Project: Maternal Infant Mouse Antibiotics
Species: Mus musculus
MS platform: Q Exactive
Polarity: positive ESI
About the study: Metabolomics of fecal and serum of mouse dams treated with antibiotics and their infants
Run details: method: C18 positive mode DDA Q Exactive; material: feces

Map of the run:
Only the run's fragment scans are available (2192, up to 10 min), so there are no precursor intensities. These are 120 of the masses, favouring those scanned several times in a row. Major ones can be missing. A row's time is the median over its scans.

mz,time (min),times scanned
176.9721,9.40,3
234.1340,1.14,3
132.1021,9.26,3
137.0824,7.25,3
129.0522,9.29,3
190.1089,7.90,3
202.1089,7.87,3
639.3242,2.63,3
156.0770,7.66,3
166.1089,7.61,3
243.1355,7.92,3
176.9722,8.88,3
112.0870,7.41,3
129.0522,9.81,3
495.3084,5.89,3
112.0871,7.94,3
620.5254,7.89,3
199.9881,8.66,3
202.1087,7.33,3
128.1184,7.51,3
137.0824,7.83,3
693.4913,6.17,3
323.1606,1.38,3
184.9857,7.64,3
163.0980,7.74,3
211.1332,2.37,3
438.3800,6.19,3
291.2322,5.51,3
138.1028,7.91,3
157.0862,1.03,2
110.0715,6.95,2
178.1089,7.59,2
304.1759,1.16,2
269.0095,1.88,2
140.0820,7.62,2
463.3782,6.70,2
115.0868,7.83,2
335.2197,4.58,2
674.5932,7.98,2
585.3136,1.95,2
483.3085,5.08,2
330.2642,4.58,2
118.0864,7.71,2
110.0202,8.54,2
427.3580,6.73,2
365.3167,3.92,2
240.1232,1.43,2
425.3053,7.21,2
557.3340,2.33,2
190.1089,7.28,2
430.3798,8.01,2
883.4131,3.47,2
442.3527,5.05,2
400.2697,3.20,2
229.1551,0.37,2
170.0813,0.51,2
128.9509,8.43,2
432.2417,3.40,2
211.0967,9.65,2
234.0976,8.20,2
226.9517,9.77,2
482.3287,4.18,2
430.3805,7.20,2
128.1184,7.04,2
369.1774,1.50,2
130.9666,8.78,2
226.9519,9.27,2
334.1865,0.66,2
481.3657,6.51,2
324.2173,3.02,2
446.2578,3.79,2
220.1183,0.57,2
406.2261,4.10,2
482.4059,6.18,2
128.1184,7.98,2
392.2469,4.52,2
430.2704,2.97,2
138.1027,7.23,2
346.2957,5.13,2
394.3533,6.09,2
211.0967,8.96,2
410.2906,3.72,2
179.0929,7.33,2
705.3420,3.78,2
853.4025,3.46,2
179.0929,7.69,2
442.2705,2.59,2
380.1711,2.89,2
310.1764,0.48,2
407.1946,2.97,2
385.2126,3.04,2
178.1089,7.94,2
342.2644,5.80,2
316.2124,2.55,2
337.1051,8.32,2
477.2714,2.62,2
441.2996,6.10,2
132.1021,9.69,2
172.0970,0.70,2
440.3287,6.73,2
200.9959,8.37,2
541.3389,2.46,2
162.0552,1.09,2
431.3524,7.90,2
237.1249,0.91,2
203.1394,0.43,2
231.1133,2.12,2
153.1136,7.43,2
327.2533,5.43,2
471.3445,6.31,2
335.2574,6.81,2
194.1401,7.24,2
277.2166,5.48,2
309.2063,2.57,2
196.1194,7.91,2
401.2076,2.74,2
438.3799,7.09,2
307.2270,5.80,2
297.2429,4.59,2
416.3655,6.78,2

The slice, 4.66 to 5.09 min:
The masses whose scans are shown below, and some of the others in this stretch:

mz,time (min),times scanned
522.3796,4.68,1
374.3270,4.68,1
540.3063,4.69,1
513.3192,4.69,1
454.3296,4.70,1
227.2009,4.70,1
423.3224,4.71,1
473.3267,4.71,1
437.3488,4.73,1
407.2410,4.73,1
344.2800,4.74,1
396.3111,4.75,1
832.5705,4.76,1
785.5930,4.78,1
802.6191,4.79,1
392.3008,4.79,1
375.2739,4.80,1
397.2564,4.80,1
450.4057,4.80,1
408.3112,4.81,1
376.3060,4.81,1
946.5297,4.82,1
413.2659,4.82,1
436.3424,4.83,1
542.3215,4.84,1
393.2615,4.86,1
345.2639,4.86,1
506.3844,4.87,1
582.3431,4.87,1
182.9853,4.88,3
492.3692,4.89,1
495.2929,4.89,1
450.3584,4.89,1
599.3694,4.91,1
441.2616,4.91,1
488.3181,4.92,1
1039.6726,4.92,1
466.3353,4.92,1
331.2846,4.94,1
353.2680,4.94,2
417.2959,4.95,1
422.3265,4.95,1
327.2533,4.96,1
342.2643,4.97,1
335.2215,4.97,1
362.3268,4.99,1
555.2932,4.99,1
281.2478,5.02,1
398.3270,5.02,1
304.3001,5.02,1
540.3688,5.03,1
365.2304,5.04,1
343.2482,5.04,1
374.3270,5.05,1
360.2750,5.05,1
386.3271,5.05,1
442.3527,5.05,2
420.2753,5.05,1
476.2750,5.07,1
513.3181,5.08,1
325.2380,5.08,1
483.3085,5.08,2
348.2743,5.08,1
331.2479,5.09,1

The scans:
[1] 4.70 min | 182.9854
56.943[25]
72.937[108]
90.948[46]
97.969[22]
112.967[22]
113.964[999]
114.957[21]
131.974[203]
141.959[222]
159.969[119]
Likely inorganic or metal-containing ion.

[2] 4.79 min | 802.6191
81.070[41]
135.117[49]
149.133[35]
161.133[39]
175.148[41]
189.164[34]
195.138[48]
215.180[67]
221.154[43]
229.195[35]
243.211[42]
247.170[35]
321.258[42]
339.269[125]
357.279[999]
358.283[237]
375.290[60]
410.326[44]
[2M+NH4]+ of C24H40O4; a weak lead is ChenoDeoxyCholic acid, CC(CCC(=O)O)C1CCC2C3C(O)CC4CC(O)CCC4(C)C3CCC12C or something close to it. Class: Steroids and steroid derivatives. Another ion of the same compound would help confirm this.
Peak formulas, by exact mass: m/z 81.070 C6H9+ | m/z 135.117 C10H15+ | m/z 175.148 C13H19+ | m/z 195.138 C12H19O2+ | m/z 215.180 C16H23+ | m/z 221.154 C14H21O2+ | m/z 243.211 C18H27+ | m/z 321.258 C24H33+ | m/z 339.269 C24H35O+ | m/z 357.279 C24H37O2+ | m/z 375.290 C24H39O3+ | m/z 410.326 C24H44NO4+

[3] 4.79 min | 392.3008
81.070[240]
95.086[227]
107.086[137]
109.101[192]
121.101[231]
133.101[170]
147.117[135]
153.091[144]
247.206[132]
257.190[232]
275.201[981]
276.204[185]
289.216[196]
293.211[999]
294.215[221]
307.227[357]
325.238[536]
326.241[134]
Ion C20H42NO6+, likely [M+NH4]+ of C20H38O6; structure open. Class: Fatty Acyls.
Structure candidates for C20H38O6 [M+NH4]+, most likely first: Dimethyl (+/-)-phloionate, COC(=O)CCCCCCCC(O)C(O)CCCCCCCC(=O)OC: 0.20 | none of these: 0.80
Peak formulas, by exact mass: m/z 81.070 C6H9+ | m/z 95.086 C7H11+ | m/z 107.086 C8H11+ | m/z 109.101 C8H13+ | m/z 133.101 C10H13+ | m/z 147.117 C11H15+ | m/z 153.091 C9H13O2+ | m/z 247.206 C17H27O+ | m/z 275.201 C18H27O2+ | m/z 289.216 C19H29O2+ | m/z 293.211 C18H29O3+ | m/z 307.227 C19H31O3+ | m/z 325.238 C19H33O4+

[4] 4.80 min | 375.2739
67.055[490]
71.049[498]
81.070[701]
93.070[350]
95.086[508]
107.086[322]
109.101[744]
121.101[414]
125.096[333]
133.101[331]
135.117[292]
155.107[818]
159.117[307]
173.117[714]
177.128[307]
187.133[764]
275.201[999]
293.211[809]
Comes out with scan 3, and together they fit one molecule, C20H38O6, as [M+NH4]+ there and [M+H]+ here. That would make the ion C20H39O6+.
Peak formulas, by exact mass: m/z 67.055 C5H7+ | m/z 71.049 C4H7O+ | m/z 81.070 C6H9+ | m/z 93.070 C7H9+ | m/z 95.086 C7H11+ | m/z 107.086 C8H11+ | m/z 109.101 C8H13+ | m/z 125.096 C8H13O+ | m/z 133.101 C10H13+ | m/z 135.117 C10H15+ | m/z 155.107 C9H15O2+ | m/z 159.117 C12H15+ | m/z 173.117 C9H17O3+ | m/z 177.128 C12H17O+ | m/z 187.133 C10H19O3+ | m/z 275.201 C18H27O2+ | m/z 293.211 C18H29O3+

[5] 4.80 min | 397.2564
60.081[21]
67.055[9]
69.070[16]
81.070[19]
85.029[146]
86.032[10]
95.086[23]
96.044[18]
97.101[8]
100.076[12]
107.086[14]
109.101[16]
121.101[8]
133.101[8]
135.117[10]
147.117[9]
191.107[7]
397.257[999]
Elutes with scan 3, and together they fit one molecule, C20H38O6, as [M+NH4]+ there and [M+Na]+ here. The ion is then C20H38NaO6+.
Peak formulas, by exact mass: m/z 67.055 C5H7+ | m/z 69.070 C5H9+ | m/z 81.070 C6H9+ | m/z 85.029 C4H5O2+ | m/z 95.086 C7H11+ | m/z 97.101 C7H13+ | m/z 107.086 C8H11+ | m/z 109.101 C8H13+ | m/z 133.101 C10H13+ | m/z 135.117 C10H15+ | m/z 147.117 C11H15+ | m/z 191.107 C12H15O2+ | m/z 397.257 C20H38NaO6+ precursor

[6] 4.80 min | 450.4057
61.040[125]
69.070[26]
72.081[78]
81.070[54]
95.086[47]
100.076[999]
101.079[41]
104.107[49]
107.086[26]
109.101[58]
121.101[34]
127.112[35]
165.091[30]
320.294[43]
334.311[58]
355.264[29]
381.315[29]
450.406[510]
Ion C27H52N3O2+, likely [M+H]+ of C27H51N3O2; structure open. Class: Carboxylic acids and derivatives.
Structure candidates for C27H51N3O2 [M+H]+, most likely first: CCCCCC=CCC=CCCCCCCCC(=O)NCCCCNCCCNC(C)=O (in silico): 0.15 | none of these: 0.85
Peak formulas, by exact mass: m/z 72.081 C4H10N+ | m/z 81.070 C6H9+ | m/z 95.086 C7H11+ | m/z 100.076 C5H10NO+ | m/z 104.107 C5H14NO+ | m/z 109.101 C8H13+ | m/z 320.294 C21H38NO+ | m/z 334.311 C22H40NO+ | m/z 450.406 C27H52N3O2+ precursor

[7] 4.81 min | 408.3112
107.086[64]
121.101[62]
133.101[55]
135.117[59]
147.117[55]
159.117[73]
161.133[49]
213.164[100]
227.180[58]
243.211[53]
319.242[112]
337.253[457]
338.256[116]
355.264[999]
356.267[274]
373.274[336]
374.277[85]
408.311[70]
[M+NH4]+ of C24H38O4; a weak lead is 7alpha-hydroxy-3-oxo-5beta-cholan-24-oate, CC(CCC(=O)O)C1CCC2C3C(O)CC4CC(=O)CCC4(C)C3CCC12C or something close to it. Class: Steroids and steroid derivatives.
Peak formulas, by exact mass: m/z 107.086 C8H11+ | m/z 133.101 C10H13+ | m/z 135.117 C10H15+ | m/z 147.117 C11H15+ | m/z 159.117 C12H15+ | m/z 161.133 C12H17+ | m/z 213.164 C16H21+ | m/z 243.211 C18H27+ | m/z 319.242 C24H31+ | m/z 337.253 C24H33O+ | m/z 355.264 C24H35O2+ (loss of 2 H2O + NH3) | m/z 373.274 C24H37O3+ (loss of H2O + NH3) | m/z 408.311 C24H42NO4+ precursor

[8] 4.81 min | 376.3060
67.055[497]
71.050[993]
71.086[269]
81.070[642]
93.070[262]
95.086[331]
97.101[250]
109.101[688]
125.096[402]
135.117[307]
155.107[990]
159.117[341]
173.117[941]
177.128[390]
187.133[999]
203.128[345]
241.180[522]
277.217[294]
Ion C20H42NO5+, likely [M+NH4]+ of C20H38O5; structure open. Class: Fatty Acyls.
Peak formulas, by exact mass: m/z 67.055 C5H7+ | m/z 71.050 C4H7O+ | m/z 71.086 C5H11+ | m/z 81.070 C6H9+ | m/z 93.070 C7H9+ | m/z 95.086 C7H11+ | m/z 97.101 C7H13+ | m/z 109.101 C8H13+ | m/z 125.096 C8H13O+ | m/z 135.117 C10H15+ | m/z 155.107 C9H15O2+ | m/z 159.117 C12H15+ | m/z 173.117 C9H17O3+ | m/z 177.128 C12H17O+ | m/z 187.133 C10H19O3+ | m/z 203.128 C10H19O4+ | m/z 277.217 C18H29O2+

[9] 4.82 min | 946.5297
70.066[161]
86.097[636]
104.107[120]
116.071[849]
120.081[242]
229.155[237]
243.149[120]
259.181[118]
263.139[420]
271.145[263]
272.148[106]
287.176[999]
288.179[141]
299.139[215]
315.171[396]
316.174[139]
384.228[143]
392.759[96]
Low-mass fragments fit 120.081 C8H10N+, 116.071 C5H10NO2+, 104.107 C5H14NO+, 86.097 C5H12N+, 70.066 C4H8N+. Commonly read as 120.081 (phenylalanine immonium), 86.097 (leucine or isoleucine immonium), 70.066 (proline immonium), though other structures fit. Formula: undetermined. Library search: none.

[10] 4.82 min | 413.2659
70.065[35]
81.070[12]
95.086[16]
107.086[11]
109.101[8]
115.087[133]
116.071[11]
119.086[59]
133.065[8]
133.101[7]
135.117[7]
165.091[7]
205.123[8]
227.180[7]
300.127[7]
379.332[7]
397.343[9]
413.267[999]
Appears at about the same time as scan 7, and the two masses fit one molecule, C24H38O4, as [M+NH4]+ there and [M+Na]+ here. Going by this scan only: Low-mass fragments fit 165.091 C10H13O2+, 135.117 C10H15+, 133.101 C10H13+, 119.086 C9H11+, 116.071 C5H10NO2+, 115.087 C5H11N2O+, 109.101 C8H13+, 107.086 C8H11+, 95.086 C7H11+, 81.070 C6H9+, 70.065 C4H8N+. Commonly read as 70.065 (proline immonium), though other structures fit. Formula candidates: C21H37N2O6+, score 0.09. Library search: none.

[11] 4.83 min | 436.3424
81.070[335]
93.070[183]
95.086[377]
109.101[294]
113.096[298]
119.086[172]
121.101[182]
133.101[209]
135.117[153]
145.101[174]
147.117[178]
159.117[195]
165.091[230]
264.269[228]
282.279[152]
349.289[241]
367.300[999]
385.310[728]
Ion formula probably C26H46NO4+.
Peak formulas, by exact mass: m/z 81.070 C6H9+ | m/z 93.070 C7H9+ | m/z 95.086 C7H11+ | m/z 109.101 C8H13+ | m/z 113.096 C7H13O+ | m/z 119.086 C9H11+ | m/z 133.101 C10H13+ | m/z 135.117 C10H15+ | m/z 145.101 C11H13+ | m/z 147.117 C11H15+ | m/z 159.117 C12H15+ | m/z 165.091 C10H13O2+ | m/z 264.269 C18H34N+ | m/z 282.279 C18H36NO+

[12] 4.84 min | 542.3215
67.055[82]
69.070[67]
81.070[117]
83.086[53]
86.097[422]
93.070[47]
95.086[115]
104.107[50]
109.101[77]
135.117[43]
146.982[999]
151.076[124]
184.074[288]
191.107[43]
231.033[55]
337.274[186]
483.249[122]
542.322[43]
Ion C26H50NNaO7P+, likely [M+Na]+ of C26H50NO7P; structure open. Class: Glycerophospholipids.
Peak formulas, by exact mass: m/z 67.055 C5H7+ | m/z 69.070 C5H9+ | m/z 81.070 C6H9+ | m/z 83.086 C6H11+ | m/z 86.097 C5H12N+ | m/z 93.070 C7H9+ | m/z 95.086 C7H11+ | m/z 104.107 C5H14NO+ | m/z 109.101 C8H13+ | m/z 135.117 C10H15+ | m/z 146.982 C2H5NaO4P+ | m/z 151.076 C9H11O2+ | m/z 191.107 C12H15O2+ | m/z 337.274 C21H37O3+ | m/z 483.249 C23H41NaO7P+ (loss of C3H9N) | m/z 542.322 C26H50NNaO7P+ precursor

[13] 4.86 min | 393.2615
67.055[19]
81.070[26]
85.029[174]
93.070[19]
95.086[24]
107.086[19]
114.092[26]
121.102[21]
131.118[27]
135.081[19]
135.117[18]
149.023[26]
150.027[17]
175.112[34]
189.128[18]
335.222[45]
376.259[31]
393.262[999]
Ion C21H38NaO5+, likely [M+Na]+ of C21H38O5; structure open. Another ion of the same compound would help confirm this.
Peak formulas, by exact mass: m/z 67.055 C5H7+ | m/z 81.070 C6H9+ | m/z 85.029 C4H5O2+ | m/z 93.070 C7H9+ | m/z 95.086 C7H11+ | m/z 107.086 C8H11+ | m/z 135.081 C9H11O+ | m/z 135.117 C10H15+ | m/z 175.112 C12H15O+ | m/z 189.128 C13H17O+ | m/z 393.262 C21H38NaO5+ precursor

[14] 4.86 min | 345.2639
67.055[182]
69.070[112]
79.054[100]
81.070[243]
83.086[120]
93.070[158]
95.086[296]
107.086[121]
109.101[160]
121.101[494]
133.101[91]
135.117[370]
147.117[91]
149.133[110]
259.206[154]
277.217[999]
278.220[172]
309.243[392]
Tentatively the lipid FA 18:1;O3 methyl ester (C19H36O5, [M+H]+).
Peak formulas, by exact mass: m/z 67.055 C5H7+ | m/z 69.070 C5H9+ | m/z 79.054 C6H7+ | m/z 81.070 C6H9+ | m/z 83.086 C6H11+ | m/z 93.070 C7H9+ | m/z 95.086 C7H11+ | m/z 107.086 C8H11+ | m/z 109.101 C8H13+ | m/z 133.101 C10H13+ | m/z 135.117 C10H15+ | m/z 147.117 C11H15+ | m/z 149.133 C11H17+ | m/z 259.206 C18H27O+ | m/z 277.217 C18H29O2+ | m/z 309.243 C19H33O3+ (loss of 2 H2O)

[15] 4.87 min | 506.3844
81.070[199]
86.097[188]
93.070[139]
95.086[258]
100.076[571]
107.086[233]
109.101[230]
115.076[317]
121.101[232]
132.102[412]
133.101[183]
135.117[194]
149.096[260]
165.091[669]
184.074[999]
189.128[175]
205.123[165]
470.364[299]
Precursor loses 2 H2O to 470.364. Low-mass fragments fit 165.091 C10H13O2+, 149.096 C10H13O+, 135.117 C10H15+, 133.101 C10H13+, 132.102 C6H14NO2+, 115.076 C6H11O2+, 109.101 C8H13+, 107.086 C8H11+, 100.076 C5H10NO+, 95.086 C7H11+, 93.070 C7H9+, 86.097 C5H12N+, 81.070 C6H9+. Formula: undetermined. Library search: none.

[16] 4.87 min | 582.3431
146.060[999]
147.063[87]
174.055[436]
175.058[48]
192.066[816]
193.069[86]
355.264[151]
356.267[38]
Ion C34H48NO7+, likely [M+H]+ of C34H47NO7; structure open. Class: Steroids and steroid derivatives.
Structure candidates for C34H47NO7 [M+H]+, most likely first: CC(CCC(=O)O)C1CCC2C3C(O)CC4CC(OC(=O)CC5C(=O)Nc6ccccc65)CCC4(C)C3CC(O)C12C (in silico): 0.17 | none of these: 0.83
Peak formulas, by exact mass: m/z 146.060 C9H8NO+ | m/z 174.055 C10H8NO2+ | m/z 192.066 C10H10NO3+ | m/z 355.264 C24H35O2+

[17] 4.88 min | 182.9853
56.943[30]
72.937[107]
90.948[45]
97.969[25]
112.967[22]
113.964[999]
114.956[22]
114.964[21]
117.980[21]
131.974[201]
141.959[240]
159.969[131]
Likely inorganic or metal-containing ion.

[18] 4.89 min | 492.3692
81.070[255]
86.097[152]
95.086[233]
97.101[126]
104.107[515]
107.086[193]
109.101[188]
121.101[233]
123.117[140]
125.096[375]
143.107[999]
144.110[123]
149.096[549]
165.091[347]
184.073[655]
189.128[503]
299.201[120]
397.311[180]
Low-mass fragments fit 165.091 C10H13O2+, 149.096 C10H13O+, 143.107 C8H15O2+, 125.096 C8H13O+, 123.117 C9H15+, 109.101 C8H13+, 107.086 C8H11+, 104.107 C5H14NO+, 97.101 C7H13+, 95.086 C7H11+, 86.097 C5H12N+, 81.070 C6H9+. Commonly read as 104.107 (choline), though other structures fit. Formula: undetermined. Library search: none.

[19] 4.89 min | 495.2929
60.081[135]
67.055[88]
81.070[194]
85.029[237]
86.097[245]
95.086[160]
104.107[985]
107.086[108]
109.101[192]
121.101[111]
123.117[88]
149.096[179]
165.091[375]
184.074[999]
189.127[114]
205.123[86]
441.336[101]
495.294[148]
Low-mass fragments fit 165.091 C10H13O2+, 149.096 C10H13O+, 123.117 C9H15+, 109.101 C8H13+, 107.086 C8H11+, 104.107 C5H14NO+, 95.086 C7H11+, 86.097 C5H12N+, 85.029 C4H5O2+, 81.070 C6H9+, 67.055 C5H7+, 60.081 C3H10N+. Commonly read as 104.107 (choline), 85.029 (the acylcarnitine marker), though other structures fit. Formula: undetermined. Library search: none.

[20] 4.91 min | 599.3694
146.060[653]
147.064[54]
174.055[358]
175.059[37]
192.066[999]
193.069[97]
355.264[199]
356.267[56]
Comes out with scan 16, and together they fit one molecule, C34H47NO7, as [M+H]+ there and [M+NH4]+ here. That would make the ion C34H51N2O7+.
Structure candidates for C34H47NO7 [M+NH4]+, most likely first: CC(CCC(=O)O)C1CCC2C3C(O)CC4CC(OC(=O)CC5C(=O)Nc6ccccc65)CCC4(C)C3CC(O)C12C (in silico): 0.15 | none of these: 0.85
Peak formulas, by exact mass: m/z 146.060 C9H8NO+ | m/z 174.055 C10H8NO2+ | m/z 192.066 C10H10NO3+ | m/z 355.264 C24H35O2+

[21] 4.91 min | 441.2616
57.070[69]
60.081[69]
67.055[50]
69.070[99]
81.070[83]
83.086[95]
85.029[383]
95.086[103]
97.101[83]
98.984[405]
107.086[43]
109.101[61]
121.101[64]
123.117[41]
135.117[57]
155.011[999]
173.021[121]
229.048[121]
Tentatively the lipid LPG O-14:1 (C20H41O8P, [M+H]+).
Peak formulas, by exact mass: m/z 57.070 C4H9+ | m/z 67.055 C5H7+ | m/z 69.070 C5H9+ | m/z 81.070 C6H9+ | m/z 83.086 C6H11+ | m/z 85.029 C4H5O2+ | m/z 95.086 C7H11+ | m/z 97.101 C7H13+ | m/z 98.984 H4O4P+ | m/z 107.086 C8H11+ | m/z 109.101 C8H13+ | m/z 123.117 C9H15+ | m/z 135.117 C10H15+ | m/z 155.011 C3H8O5P+ | m/z 173.021 C3H10O6P+ | m/z 229.048 C6H14O7P+

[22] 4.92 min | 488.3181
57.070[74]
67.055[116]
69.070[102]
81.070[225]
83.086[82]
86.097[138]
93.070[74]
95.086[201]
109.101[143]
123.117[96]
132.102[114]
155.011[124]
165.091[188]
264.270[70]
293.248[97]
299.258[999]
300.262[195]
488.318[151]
[M+Na]+ of C27H47NO3S; a weak lead is CSCCNC(=O)CCC(C)C1CCC2C3CCC4CC(O)CCC4(C)C3CC(O)C12C or something close to it. Class: Steroids and steroid derivatives. Another ion of the same compound would help confirm this.
Peak formulas, by exact mass: m/z 57.070 C4H9+ | m/z 67.055 C5H7+ | m/z 69.070 C5H9+ | m/z 81.070 C6H9+ | m/z 83.086 C6H11+ | m/z 86.097 C5H12N+ | m/z 93.070 C7H9+ | m/z 95.086 C7H11+ | m/z 109.101 C8H13+ | m/z 123.117 C9H15+ | m/z 132.102 C6H14NO2+ | m/z 165.091 C10H13O2+ | m/z 264.270 C18H34N+ | m/z 293.248 C19H33O2+ | m/z 299.258 C18H35O3+ | m/z 488.318 C27H47NNaO3S+ precursor

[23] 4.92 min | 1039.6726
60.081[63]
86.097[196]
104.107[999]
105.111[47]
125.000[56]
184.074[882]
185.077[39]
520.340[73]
Ion formula probably C52H101N2O14P2+. Class: Glycerophospholipids.
Peak formulas, by exact mass: m/z 60.081 C3H10N+ | m/z 86.097 C5H12N+ | m/z 104.107 C5H14NO+ | m/z 125.000 C2H6O4P+ | m/z 184.074 C5H15NO4P+

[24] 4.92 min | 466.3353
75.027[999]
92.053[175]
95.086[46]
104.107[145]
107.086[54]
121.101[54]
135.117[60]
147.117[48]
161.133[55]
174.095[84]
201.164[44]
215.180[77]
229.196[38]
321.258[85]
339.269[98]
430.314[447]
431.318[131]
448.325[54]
Elutes with scan 22, and the two masses fit one molecule, C27H47NO3S, as [M+Na]+ there and [M+H]+ here. [M+H]+ of C27H47NO3S; a weak lead is CSCCNC(=O)CCC(C)C1CCC2C3CCC4CC(O)CCC4(C)C3CC(O)C12C or something close to it. Class: Steroids and steroid derivatives.
Structure candidates for C27H47NO3S [M+H]+, most likely first: CSCCNC(=O)CCC(C)C1CCC2C3CCC4CC(O)CCC4(C)C3CC(O)C12C: 0.43 | CSCCNC(=O)CCC(C)C1CCC2C3C(O)CC4CC(O)CCC4(C)C3CCC12C: 0.19 | none of these: 0.38
Peak formulas, by exact mass: m/z 75.027 C3H7S+ | m/z 92.053 C3H10NS+ | m/z 95.086 C7H11+ | m/z 104.107 C5H14NO+ | m/z 107.086 C8H11+ | m/z 135.117 C10H15+ | m/z 147.117 C11H15+ | m/z 161.133 C12H17+ | m/z 174.095 C8H16NOS+ | m/z 201.164 C15H21+ | m/z 215.180 C16H23+ | m/z 321.258 C24H33+ | m/z 339.269 C24H35O+ | m/z 430.314 C27H44NOS+ (loss of 2 H2O) | m/z 448.325 C27H46NO2S+ (loss of H2O)

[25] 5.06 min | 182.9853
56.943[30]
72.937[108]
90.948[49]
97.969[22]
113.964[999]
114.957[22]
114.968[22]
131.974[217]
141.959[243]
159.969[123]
Likely inorganic or metal-containing ion.

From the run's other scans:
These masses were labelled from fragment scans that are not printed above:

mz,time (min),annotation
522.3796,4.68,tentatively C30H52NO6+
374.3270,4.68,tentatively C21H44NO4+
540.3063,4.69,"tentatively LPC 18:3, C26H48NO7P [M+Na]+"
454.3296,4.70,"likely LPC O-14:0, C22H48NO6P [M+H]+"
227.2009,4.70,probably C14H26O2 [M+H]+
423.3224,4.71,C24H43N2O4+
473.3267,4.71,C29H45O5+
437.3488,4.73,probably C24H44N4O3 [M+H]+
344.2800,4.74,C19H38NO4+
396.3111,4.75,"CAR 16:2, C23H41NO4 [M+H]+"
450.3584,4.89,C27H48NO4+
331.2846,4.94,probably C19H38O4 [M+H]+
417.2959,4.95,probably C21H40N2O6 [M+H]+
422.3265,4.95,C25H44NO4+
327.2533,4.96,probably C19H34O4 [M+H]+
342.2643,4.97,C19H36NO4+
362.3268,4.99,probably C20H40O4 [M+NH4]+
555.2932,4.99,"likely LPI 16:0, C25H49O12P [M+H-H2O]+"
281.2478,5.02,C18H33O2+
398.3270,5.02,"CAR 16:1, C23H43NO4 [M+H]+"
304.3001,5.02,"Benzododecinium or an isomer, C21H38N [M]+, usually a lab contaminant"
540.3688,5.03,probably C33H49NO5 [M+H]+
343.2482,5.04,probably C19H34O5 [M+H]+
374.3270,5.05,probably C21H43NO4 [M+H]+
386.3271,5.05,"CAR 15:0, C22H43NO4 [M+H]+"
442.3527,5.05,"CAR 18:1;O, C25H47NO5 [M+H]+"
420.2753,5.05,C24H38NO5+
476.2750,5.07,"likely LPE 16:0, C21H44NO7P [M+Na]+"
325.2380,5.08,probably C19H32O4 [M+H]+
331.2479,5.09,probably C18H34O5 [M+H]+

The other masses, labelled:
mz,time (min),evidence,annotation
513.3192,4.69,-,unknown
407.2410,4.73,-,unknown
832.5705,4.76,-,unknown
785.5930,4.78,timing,probably [2M+H]+ of the molecule that gives 802.6191 (tentatively ChenoDeoxyCholic acid or an isomer)
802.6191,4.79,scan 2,"tentatively ChenoDeoxyCholic acid or an isomer, C24H40O4 [2M+NH4]+"
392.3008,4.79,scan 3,probably C20H38O6 [M+NH4]+
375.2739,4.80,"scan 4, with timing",probably [M+H]+ of the molecule that gives 392.3008 (C20H38O6)
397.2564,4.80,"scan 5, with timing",probably [M+Na]+ of the molecule that gives 392.3008 (C20H38O6)
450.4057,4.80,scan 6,probably C27H51N3O2 [M+H]+
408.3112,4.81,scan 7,"tentatively 7alpha-hydroxy-3-oxo-5beta-cholan-24-oate or an isomer, C24H38O4 [M+NH4]+"
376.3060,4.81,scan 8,probably C20H38O5 [M+NH4]+
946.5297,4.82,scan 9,unknown
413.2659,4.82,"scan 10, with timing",probably [M+Na]+ of the molecule that gives 408.3112 (tentatively 7alpha-hydroxy-3-oxo-5beta-cholan-24-oate or an isomer)
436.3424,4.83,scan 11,tentatively C26H46NO4+
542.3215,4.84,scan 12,probably C26H50NO7P [M+Na]+
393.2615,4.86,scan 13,probably C21H38O5 [M+Na]+
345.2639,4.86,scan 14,"tentatively FA 18:1;O3 methyl ester, C19H36O5 [M+H]+"
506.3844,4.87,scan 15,unknown
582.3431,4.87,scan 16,probably C34H47NO7 [M+H]+
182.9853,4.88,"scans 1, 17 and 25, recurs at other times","probably an inorganic or metal-containing ion (perhaps background, or a peak's tail)"
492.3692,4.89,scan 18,unknown
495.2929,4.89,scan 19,unknown
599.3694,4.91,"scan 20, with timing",probably [M+NH4]+ of the molecule that gives 582.3431 (C34H47NO7)
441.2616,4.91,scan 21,"tentatively LPG O-14:1, C20H41O8P [M+H]+"
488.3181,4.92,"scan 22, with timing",probably [M+Na]+ of the molecule that gives 466.3353 (C27H47NO3S)
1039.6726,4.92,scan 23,tentatively C52H101N2O14P2+
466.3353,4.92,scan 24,"tentatively CSCCNC(=O)CCC(C)C1CCC2C3CCC4CC(O)CCC4(C)C3CC(O)C12C or an isomer, C27H47NO3S [M+H]+"
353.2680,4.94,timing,probably [M+Na]+ of the molecule that gives 331.2846 (C19H38O4)
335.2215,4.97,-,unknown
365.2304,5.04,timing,probably [M+Na]+ of the molecule that gives 343.2482 (C19H34O5)
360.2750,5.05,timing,probably [M+NH4]+ of the molecule that gives 343.2482 (C19H34O5)
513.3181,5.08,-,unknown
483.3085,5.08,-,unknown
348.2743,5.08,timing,probably [M+NH4]+ of the molecule that gives 331.2479 (C18H34O5)

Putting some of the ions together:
- At 4.79 min, 2 masses probably come from one molecule, tentatively ChenoDeoxyCholic acid or an isomer (C24H40O4): 802.6191 [2M+NH4]+ and 785.5930 [2M+H]+.
- At 4.79 min, 3 masses probably come from one molecule, C20H38O6: 392.3008 [M+NH4]+, 375.2739 [M+H]+ and 397.2564 [M+Na]+.
- At 4.81 min, 2 masses probably come from one molecule, tentatively 7alpha-hydroxy-3-oxo-5beta-cholan-24-oate or an isomer (C24H38O4): 408.3112 [M+NH4]+ and 413.2659 [M+Na]+.
- At 4.87 min, 2 masses probably come from one molecule, C34H47NO7: 582.3431 [M+H]+ and 599.3694 [M+NH4]+.
- At 4.92 min, 2 masses probably come from one molecule, tentatively CSCCNC(=O)CCC(C)C1CCC2C3CCC4CC(O)CCC4(C)C3CC(O)C12C or an isomer (C27H47NO3S): 466.3353 [M+H]+ and 488.3181 [M+Na]+.
- At 4.94 min, 2 masses probably come from one molecule, C19H38O4: 331.2846 [M+H]+ and 353.2680 [M+Na]+.
- At 5.04 min, 3 masses probably come from one molecule, C19H34O5: 343.2482 [M+H]+, 365.2304 [M+Na]+ and 360.2750 [M+NH4]+.
- At 5.09 min, 2 masses probably come from one molecule, C18H34O5: 331.2479 [M+H]+ and 348.2743 [M+NH4]+.